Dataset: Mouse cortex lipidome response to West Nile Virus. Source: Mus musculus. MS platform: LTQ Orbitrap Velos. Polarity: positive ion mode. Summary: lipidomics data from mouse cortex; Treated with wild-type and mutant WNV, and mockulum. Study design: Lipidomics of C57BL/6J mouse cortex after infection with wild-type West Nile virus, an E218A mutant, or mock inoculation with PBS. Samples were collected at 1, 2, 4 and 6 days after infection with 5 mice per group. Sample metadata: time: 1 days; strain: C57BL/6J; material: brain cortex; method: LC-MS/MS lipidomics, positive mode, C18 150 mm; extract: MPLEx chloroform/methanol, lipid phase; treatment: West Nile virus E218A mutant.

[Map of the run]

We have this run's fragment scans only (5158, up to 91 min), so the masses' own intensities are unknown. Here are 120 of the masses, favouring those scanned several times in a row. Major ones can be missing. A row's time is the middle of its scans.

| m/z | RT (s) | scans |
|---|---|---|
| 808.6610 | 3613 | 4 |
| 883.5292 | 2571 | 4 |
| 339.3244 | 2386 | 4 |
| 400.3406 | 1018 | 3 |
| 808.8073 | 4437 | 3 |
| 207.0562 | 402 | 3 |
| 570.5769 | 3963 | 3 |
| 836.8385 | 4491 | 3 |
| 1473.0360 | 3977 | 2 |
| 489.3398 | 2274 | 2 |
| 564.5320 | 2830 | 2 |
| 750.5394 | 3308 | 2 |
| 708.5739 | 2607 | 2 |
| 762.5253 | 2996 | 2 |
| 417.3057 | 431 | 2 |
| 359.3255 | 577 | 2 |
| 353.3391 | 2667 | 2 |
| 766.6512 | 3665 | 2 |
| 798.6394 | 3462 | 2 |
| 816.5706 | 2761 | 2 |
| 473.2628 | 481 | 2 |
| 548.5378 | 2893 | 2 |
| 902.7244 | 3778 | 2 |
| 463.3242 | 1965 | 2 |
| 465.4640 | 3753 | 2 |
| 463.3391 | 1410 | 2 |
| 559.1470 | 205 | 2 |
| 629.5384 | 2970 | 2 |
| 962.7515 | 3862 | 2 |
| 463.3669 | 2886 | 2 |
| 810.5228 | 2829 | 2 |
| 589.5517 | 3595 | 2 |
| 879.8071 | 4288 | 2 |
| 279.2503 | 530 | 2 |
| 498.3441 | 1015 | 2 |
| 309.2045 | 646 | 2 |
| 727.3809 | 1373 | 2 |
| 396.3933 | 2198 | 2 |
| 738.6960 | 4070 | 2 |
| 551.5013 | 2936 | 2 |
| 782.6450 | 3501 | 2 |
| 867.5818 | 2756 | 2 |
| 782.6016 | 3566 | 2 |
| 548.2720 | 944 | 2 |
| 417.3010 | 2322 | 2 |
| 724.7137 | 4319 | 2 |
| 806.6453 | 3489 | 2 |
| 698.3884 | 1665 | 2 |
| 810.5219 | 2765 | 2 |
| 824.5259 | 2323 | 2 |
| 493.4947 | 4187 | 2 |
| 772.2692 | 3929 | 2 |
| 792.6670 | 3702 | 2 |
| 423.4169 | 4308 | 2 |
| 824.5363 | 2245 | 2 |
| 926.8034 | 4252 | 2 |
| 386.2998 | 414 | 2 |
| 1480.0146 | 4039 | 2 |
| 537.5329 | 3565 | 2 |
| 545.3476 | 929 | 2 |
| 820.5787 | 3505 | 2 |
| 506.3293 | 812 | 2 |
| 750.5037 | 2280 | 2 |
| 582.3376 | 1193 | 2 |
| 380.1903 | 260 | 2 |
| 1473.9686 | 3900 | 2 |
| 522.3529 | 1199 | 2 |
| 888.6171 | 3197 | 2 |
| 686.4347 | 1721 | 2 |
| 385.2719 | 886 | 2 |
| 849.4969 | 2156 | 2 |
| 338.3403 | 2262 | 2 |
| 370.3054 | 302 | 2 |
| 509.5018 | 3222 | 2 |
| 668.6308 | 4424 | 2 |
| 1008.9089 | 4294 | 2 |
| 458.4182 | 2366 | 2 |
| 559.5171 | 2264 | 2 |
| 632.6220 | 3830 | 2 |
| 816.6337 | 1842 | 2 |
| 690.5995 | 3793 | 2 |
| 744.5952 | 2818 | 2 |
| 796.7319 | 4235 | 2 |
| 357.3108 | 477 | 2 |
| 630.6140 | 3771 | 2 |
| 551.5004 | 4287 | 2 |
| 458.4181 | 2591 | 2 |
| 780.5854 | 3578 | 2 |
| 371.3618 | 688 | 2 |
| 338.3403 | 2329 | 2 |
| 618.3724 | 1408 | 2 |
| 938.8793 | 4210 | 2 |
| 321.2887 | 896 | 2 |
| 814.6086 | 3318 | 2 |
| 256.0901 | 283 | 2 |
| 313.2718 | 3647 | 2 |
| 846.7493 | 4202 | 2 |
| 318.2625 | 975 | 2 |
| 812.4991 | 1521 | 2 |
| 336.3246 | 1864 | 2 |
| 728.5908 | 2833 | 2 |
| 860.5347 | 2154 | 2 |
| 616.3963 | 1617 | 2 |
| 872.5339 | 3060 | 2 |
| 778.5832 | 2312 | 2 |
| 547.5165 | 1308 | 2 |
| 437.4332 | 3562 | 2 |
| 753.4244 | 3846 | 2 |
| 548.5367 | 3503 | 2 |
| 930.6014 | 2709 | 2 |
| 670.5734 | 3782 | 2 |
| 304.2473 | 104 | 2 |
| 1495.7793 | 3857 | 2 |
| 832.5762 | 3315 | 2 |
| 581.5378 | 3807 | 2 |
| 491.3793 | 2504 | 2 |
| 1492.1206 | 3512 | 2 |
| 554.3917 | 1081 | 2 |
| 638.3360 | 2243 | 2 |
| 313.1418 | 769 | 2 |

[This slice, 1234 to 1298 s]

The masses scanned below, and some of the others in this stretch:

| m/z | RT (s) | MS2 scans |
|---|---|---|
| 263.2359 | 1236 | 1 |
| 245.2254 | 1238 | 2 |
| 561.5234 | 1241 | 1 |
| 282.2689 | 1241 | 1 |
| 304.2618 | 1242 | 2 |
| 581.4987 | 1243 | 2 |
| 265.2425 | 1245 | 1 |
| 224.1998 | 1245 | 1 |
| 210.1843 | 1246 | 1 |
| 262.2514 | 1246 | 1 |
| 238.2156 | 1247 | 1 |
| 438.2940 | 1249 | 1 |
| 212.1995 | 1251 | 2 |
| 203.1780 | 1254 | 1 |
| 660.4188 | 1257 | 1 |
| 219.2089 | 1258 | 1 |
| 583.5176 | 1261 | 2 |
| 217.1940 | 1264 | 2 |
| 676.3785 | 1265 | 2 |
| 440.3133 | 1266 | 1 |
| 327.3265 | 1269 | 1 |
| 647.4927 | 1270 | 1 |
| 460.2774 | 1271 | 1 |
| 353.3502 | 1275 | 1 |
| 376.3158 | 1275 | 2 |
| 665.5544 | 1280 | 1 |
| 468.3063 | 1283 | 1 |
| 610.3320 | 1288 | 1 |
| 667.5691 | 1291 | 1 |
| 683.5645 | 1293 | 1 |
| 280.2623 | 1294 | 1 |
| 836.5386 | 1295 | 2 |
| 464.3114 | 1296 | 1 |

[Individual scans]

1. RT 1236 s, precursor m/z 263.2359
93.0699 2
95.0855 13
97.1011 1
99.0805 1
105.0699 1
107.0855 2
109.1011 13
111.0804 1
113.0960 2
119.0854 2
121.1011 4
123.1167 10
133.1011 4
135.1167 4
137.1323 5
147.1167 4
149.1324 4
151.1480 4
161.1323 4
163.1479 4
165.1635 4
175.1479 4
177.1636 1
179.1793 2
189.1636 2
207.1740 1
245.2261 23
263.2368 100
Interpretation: Probably FA 18:2, C18H32O2, as [M+H-H2O]+.
Fragment ions:
  93.0699 C7H9+ loss of C11H22O
  95.0855 C7H11+ loss of C11H20O
  97.1011 C7H13+ loss of C11H18O
  99.0805 C6H11O+ loss of C12H20
  105.0699 C8H9+ loss of C10H22O
  107.0855 C8H11+ loss of C10H20O
  109.1011 C8H13+ loss of C10H18O
  111.0804 C7H11O+ loss of C11H20
  113.0960 C7H13O+ loss of C11H18
  119.0854 C9H11+ loss of C9H20O
  121.1011 C9H13+ loss of C9H18O
  123.1167 C9H15+ loss of C9H16O
  133.1011 C10H13+ loss of C8H18O
  135.1167 C10H15+ loss of C8H16O
  137.1323 C10H17+ loss of C8H14O
  147.1167 C11H15+ loss of C7H16O
  149.1324 C11H17+ loss of C7H14O
  151.1480 C11H19+ loss of C7H12O
  161.1323 C12H17+ loss of C6H14O
  163.1479 C12H19+ loss of C6H12O
  165.1635 C12H21+ loss of C6H10O
  175.1479 C13H19+ loss of C5H12O
  177.1636 C13H21+ loss of C5H10O
  179.1793 C13H23+ loss of C5H8O
  189.1636 C14H21+ loss of C4H10O
  207.1740 C14H23O+ loss of C4H8
  245.2261 C18H29+ loss of H2O
  263.2368 C18H31O+ precursor

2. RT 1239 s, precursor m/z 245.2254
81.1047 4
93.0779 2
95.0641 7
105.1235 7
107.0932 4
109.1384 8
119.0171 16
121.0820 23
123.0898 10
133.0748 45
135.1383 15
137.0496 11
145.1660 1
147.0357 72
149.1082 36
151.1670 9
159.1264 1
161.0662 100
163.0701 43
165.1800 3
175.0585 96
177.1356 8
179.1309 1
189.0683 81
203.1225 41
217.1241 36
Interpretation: Ion formula C18H29+; adduct and structure open. This scan alone may not settle the call. Much of the strong signal is not assigned to this ion.

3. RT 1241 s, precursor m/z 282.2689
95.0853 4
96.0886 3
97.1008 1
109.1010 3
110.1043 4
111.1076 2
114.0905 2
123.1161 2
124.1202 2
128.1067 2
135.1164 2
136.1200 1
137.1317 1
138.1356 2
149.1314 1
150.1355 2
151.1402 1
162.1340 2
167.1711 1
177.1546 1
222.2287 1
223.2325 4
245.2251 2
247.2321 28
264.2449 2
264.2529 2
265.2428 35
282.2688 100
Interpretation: Neutral losses: NH3 to 265.2428, H2O + NH3 to 247.2321.

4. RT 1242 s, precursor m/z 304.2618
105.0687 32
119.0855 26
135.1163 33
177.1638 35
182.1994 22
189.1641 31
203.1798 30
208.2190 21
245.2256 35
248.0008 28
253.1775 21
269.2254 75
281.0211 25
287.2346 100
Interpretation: Ion formula C20H34NO+; adduct and structure open.
Fragment ions:
  105.0687 C8H9+ loss of C12H25NO
  119.0855 C9H11+ loss of C11H23NO
  135.1163 C10H15+ loss of C10H19NO
  177.1638 C13H21+ loss of C7H13NO
  189.1641 C14H21+ loss of C6H13NO
  203.1798 C15H23+ loss of C5H11NO
  245.2256 C18H29+ loss of C2H5NO
  269.2254 C20H29+ loss of H2O + NH3

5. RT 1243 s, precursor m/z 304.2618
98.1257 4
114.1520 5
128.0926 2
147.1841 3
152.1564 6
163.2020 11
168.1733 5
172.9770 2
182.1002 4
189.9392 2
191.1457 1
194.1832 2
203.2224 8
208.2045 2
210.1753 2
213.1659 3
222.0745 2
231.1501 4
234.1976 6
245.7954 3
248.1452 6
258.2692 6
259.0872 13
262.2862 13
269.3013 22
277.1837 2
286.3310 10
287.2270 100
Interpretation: Ion formula probably C20H34NO+.

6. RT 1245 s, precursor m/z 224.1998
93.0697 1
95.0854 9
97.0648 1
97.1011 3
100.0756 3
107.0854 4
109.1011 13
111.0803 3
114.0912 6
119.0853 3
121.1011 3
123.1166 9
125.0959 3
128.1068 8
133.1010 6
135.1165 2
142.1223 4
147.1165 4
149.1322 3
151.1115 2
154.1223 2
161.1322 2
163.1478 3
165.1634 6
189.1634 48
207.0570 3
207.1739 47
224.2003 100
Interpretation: Tentatively the lipid FA 14:2 amide (C14H25NO, [M+H]+).
Fragment ions:
  95.0854 C7H11+ loss of C7H15NO
  97.1011 C7H13+ loss of C7H13NO
  100.0756 C5H10NO+ loss of C9H16
  107.0854 C8H11+ loss of C6H15NO
  109.1011 C8H13+ loss of C6H13NO
  111.0803 C7H11O+ loss of C7H15N
  114.0912 C6H12NO+ loss of C8H14
  119.0853 C9H11+
  121.1011 C9H13+ loss of C5H13NO
  123.1166 C9H15+ loss of C5H11NO
  125.0959 C8H13O+ loss of C6H13N
  128.1068 C7H14NO+ loss of C7H12
  142.1223 C8H16NO+ loss of C6H10
  147.1165 C11H15+
  149.1322 C11H17+ loss of C3H9NO
  161.1322 C12H17+
  163.1478 C12H19+ loss of C2H7NO
  165.1634 C12H21+ loss of C2H5NO
  189.1634 C14H21+ loss of H2O + NH3
  207.1739 C14H23O+ loss of NH3
  224.2003 C14H26NO+ precursor

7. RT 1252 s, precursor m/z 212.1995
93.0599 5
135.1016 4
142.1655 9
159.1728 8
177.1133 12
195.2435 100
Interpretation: Ion formula probably C13H26NO+. Much of the strong signal is not assigned to this ion.

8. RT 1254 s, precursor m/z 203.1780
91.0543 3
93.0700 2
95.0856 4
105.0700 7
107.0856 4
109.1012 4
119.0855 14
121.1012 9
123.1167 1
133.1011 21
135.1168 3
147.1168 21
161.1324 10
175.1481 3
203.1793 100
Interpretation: Ion formula C15H23+; adduct and structure open.
Fragment ions:
  91.0543 C7H7+ loss of C8H16
  93.0700 C7H9+ loss of C8H14
  95.0856 C7H11+ loss of C8H12
  105.0700 C8H9+ loss of C7H14
  107.0856 C8H11+ loss of C7H12
  109.1012 C8H13+ loss of C7H10
  119.0855 C9H11+ loss of C6H12
  121.1012 C9H13+ loss of C6H10
  123.1167 C9H15+ loss of C6H8
  133.1011 C10H13+ loss of C5H10
  135.1168 C10H15+ loss of C5H8
  147.1168 C11H15+ loss of C4H8
  161.1324 C12H17+ loss of C3H6
  175.1481 C13H19+ loss of C2H4
  203.1793 C15H23+ precursor

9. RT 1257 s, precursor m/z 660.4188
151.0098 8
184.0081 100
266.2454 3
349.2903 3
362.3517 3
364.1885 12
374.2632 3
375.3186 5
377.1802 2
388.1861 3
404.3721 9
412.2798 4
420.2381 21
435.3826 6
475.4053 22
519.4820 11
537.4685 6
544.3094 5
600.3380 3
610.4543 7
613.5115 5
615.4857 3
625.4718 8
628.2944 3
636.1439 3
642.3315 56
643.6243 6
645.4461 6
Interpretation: Ion formula probably C34H63NO9P+. This scan alone may not settle the call.

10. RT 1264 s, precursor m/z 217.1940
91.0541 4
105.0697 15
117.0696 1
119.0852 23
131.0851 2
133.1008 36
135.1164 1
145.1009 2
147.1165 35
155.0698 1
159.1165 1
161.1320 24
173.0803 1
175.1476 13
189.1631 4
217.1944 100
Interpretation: Ion formula C16H25+; adduct and structure open.
Fragment ions:
  91.0541 C7H7+ loss of C9H18
  105.0697 C8H9+ loss of C8H16
  119.0852 C9H11+ loss of C7H14
  131.0851 C10H11+ loss of C6H14
  133.1008 C10H13+ loss of C6H12
  145.1009 C11H13+ loss of C5H12
  147.1165 C11H15+ loss of C5H10
  161.1320 C12H17+ loss of C4H8
  175.1476 C13H19+ loss of C3H6
  189.1631 C14H21+ loss of C2H4
  217.1944 C16H25+ precursor

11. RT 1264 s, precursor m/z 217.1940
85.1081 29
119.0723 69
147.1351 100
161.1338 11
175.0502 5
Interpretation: Ion formula C16H25+; adduct and structure open. This scan alone may not settle the call. Much of the strong signal is not assigned to this ion.

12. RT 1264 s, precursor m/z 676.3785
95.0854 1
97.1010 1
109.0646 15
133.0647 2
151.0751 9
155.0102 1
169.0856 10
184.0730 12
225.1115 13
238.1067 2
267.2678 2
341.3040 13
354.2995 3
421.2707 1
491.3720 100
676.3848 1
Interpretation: Tentatively the lipid PS 27:3;O (C33H58NO11P, [M+H]+).
Fragment ions:
  109.0646 C7H9O+
  151.0751 C9H11O2+
  169.0856 C9H13O3+
  184.0730 C5H15NO4P+
  225.1115 C12H17O4+
  341.3040 C21H41O3+
  491.3720 C30H51O5+ loss of C3H8NO6P
  676.3848 C33H59NO11P+ precursor

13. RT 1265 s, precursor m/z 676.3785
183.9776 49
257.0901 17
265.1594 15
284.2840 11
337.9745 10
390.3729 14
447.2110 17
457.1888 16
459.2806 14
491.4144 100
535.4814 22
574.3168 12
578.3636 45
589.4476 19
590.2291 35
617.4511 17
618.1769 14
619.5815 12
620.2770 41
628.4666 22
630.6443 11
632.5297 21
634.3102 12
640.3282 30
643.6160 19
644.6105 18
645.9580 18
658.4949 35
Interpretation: Ion formula probably C33H59NO11P+. This scan alone may not settle the call.

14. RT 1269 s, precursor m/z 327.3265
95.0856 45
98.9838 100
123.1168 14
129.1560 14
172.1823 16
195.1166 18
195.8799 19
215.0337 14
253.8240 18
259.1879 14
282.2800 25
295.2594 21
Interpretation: Fragments with one fitting formula: 123.1168 C9H15+, 95.0856 C7H11+.

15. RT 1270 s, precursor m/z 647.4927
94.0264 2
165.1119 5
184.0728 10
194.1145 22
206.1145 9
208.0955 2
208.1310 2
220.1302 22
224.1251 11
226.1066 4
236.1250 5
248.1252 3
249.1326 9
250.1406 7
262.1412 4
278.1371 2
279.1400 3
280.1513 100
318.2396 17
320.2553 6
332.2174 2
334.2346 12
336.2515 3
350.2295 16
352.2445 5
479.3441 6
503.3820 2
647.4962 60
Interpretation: Ion formula probably C36H68N2NaO6+. This scan alone may not settle the call.
Fragment ions:
  165.1119 C7H17O4+
  194.1145 C9H17NNaO2+
  206.1145 C10H17NNaO2+
  220.1302 C11H19NNaO2+
  224.1251 C10H19NNaO3+
  236.1250 C11H19NNaO3+
  249.1326 C11H21O6+
  250.1406 C12H21NNaO3+
  280.1513 C13H23NNaO4+
  318.2396 C18H33NNaO2+
  320.2553 C18H35NNaO2+
  334.2346 C18H33NNaO3+
  350.2295 C18H33NNaO4+
  352.2445 C18H35NNaO4+
  479.3441 C25H48N2NaO5+ loss of C11H20O
  647.4962 C36H68N2NaO6+ precursor

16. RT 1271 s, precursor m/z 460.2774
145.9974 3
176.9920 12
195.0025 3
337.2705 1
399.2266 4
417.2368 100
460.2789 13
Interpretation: Tentatively the lipid LPE O-16:1 (C21H44NO6P, [M+Na]+).
Fragment ions:
  176.9920 C3H7NaO5P+
  399.2266 C19H37NaO5P+ loss of C2H7NO
  417.2368 C19H39NaO6P+ loss of C2H5N
  460.2789 C21H44NNaO6P+ precursor

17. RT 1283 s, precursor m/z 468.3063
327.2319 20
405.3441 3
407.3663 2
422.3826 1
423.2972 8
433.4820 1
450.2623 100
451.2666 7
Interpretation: Ion formula probably C22H47NO7P+. This scan alone may not settle the call. Much of the strong signal is not assigned to this ion.

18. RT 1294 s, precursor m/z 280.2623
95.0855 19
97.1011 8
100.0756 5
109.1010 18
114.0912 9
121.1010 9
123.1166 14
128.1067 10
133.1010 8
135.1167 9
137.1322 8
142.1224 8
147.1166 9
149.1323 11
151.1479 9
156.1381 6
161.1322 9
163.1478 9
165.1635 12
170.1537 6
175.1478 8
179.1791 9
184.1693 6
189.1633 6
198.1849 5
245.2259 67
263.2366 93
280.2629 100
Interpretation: Tentatively the lipid FA 18:2 amide (C18H33NO, [M+H]+).
Fragment ions:
  95.0855 C7H11+ loss of C11H23NO
  97.1011 C7H13+ loss of C11H21NO
  100.0756 C5H10NO+ loss of C13H24
  109.1010 C8H13+ loss of C10H21NO
  114.0912 C6H12NO+ loss of C12H22
  121.1010 C9H13+ loss of C9H21NO
  123.1166 C9H15+ loss of C9H19NO
  128.1067 C7H14NO+ loss of C11H20
  133.1010 C10H13+
  135.1167 C10H15+ loss of C8H19NO
  137.1322 C10H17+ loss of C8H17NO
  142.1224 C8H16NO+ loss of C10H18
  147.1166 C11H15+
  149.1323 C11H17+ loss of C7H17NO
  151.1479 C11H19+ loss of C7H15NO
  156.1381 C9H18NO+ loss of C9H16
  163.1478 C12H19+ loss of C6H15NO
  165.1635 C12H21+ loss of C6H13NO
  170.1537 C10H20NO+ loss of C8H14
  179.1791 C13H23+ loss of C5H11NO
  184.1693 C11H22NO+ loss of C7H12
  198.1849 C12H24NO+ loss of C6H10
  245.2259 C18H29+ loss of H2O + NH3
  263.2366 C18H31O+ loss of NH3
  280.2629 C18H34NO+ precursor

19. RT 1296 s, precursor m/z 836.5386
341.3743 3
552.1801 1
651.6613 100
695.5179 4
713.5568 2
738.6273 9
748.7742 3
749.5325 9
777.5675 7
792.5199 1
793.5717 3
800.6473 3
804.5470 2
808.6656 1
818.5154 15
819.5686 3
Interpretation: Ion formula C46H79NO10P+; adduct and structure open. This scan alone may not settle the call. Much of the strong signal is not assigned to this ion.

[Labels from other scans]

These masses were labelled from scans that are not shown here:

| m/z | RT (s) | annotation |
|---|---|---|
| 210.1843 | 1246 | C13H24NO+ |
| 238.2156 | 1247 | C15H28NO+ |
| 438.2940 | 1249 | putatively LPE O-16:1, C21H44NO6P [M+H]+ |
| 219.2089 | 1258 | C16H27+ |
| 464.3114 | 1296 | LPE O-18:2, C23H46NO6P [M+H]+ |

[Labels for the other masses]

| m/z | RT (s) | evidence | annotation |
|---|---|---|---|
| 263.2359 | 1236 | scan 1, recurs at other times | likely FA 18:2, C18H32O2 [M+H-H2O]+ (perhaps background, or a peak's tail) |
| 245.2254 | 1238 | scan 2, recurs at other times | probably C18H29+ (the spectrum may be mixed) (perhaps background, or a peak's tail) |
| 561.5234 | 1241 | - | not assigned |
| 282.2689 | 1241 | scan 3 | not assigned |
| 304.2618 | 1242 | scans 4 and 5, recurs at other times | C20H34NO+ (perhaps background, or a peak's tail) |
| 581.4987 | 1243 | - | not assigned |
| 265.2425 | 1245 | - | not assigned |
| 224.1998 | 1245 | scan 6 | tentatively FA 14:2 amide, C14H25NO [M+H]+ |
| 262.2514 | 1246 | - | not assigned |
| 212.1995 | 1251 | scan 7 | tentatively C13H26NO+ (the spectrum may be mixed) |
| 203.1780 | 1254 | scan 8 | C15H23+ |
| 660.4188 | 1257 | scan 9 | tentatively C34H63NO9P+ |
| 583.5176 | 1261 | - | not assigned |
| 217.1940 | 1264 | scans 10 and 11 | C16H25+ |
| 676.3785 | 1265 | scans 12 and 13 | tentatively PS 27:3;O, C33H58NO11P [M+H]+ |
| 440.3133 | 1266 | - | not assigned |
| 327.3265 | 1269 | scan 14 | not assigned |
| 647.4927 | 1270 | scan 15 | tentatively C36H68N2NaO6+ |
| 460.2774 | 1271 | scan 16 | tentatively LPE O-16:1, C21H44NO6P [M+Na]+ |
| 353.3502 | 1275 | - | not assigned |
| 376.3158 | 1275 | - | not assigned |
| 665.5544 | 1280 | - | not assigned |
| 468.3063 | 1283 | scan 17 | tentatively C22H47NO7P+ (the spectrum may be mixed) |
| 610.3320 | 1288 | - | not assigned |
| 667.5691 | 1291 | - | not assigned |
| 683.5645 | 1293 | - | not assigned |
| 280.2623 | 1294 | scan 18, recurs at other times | tentatively FA 18:2 amide, C18H33NO [M+H]+ (perhaps background, or a peak's tail) |
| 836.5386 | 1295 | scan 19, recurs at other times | probably C46H79NO10P+ (the spectrum may be mixed) (perhaps background, or a peak's tail) |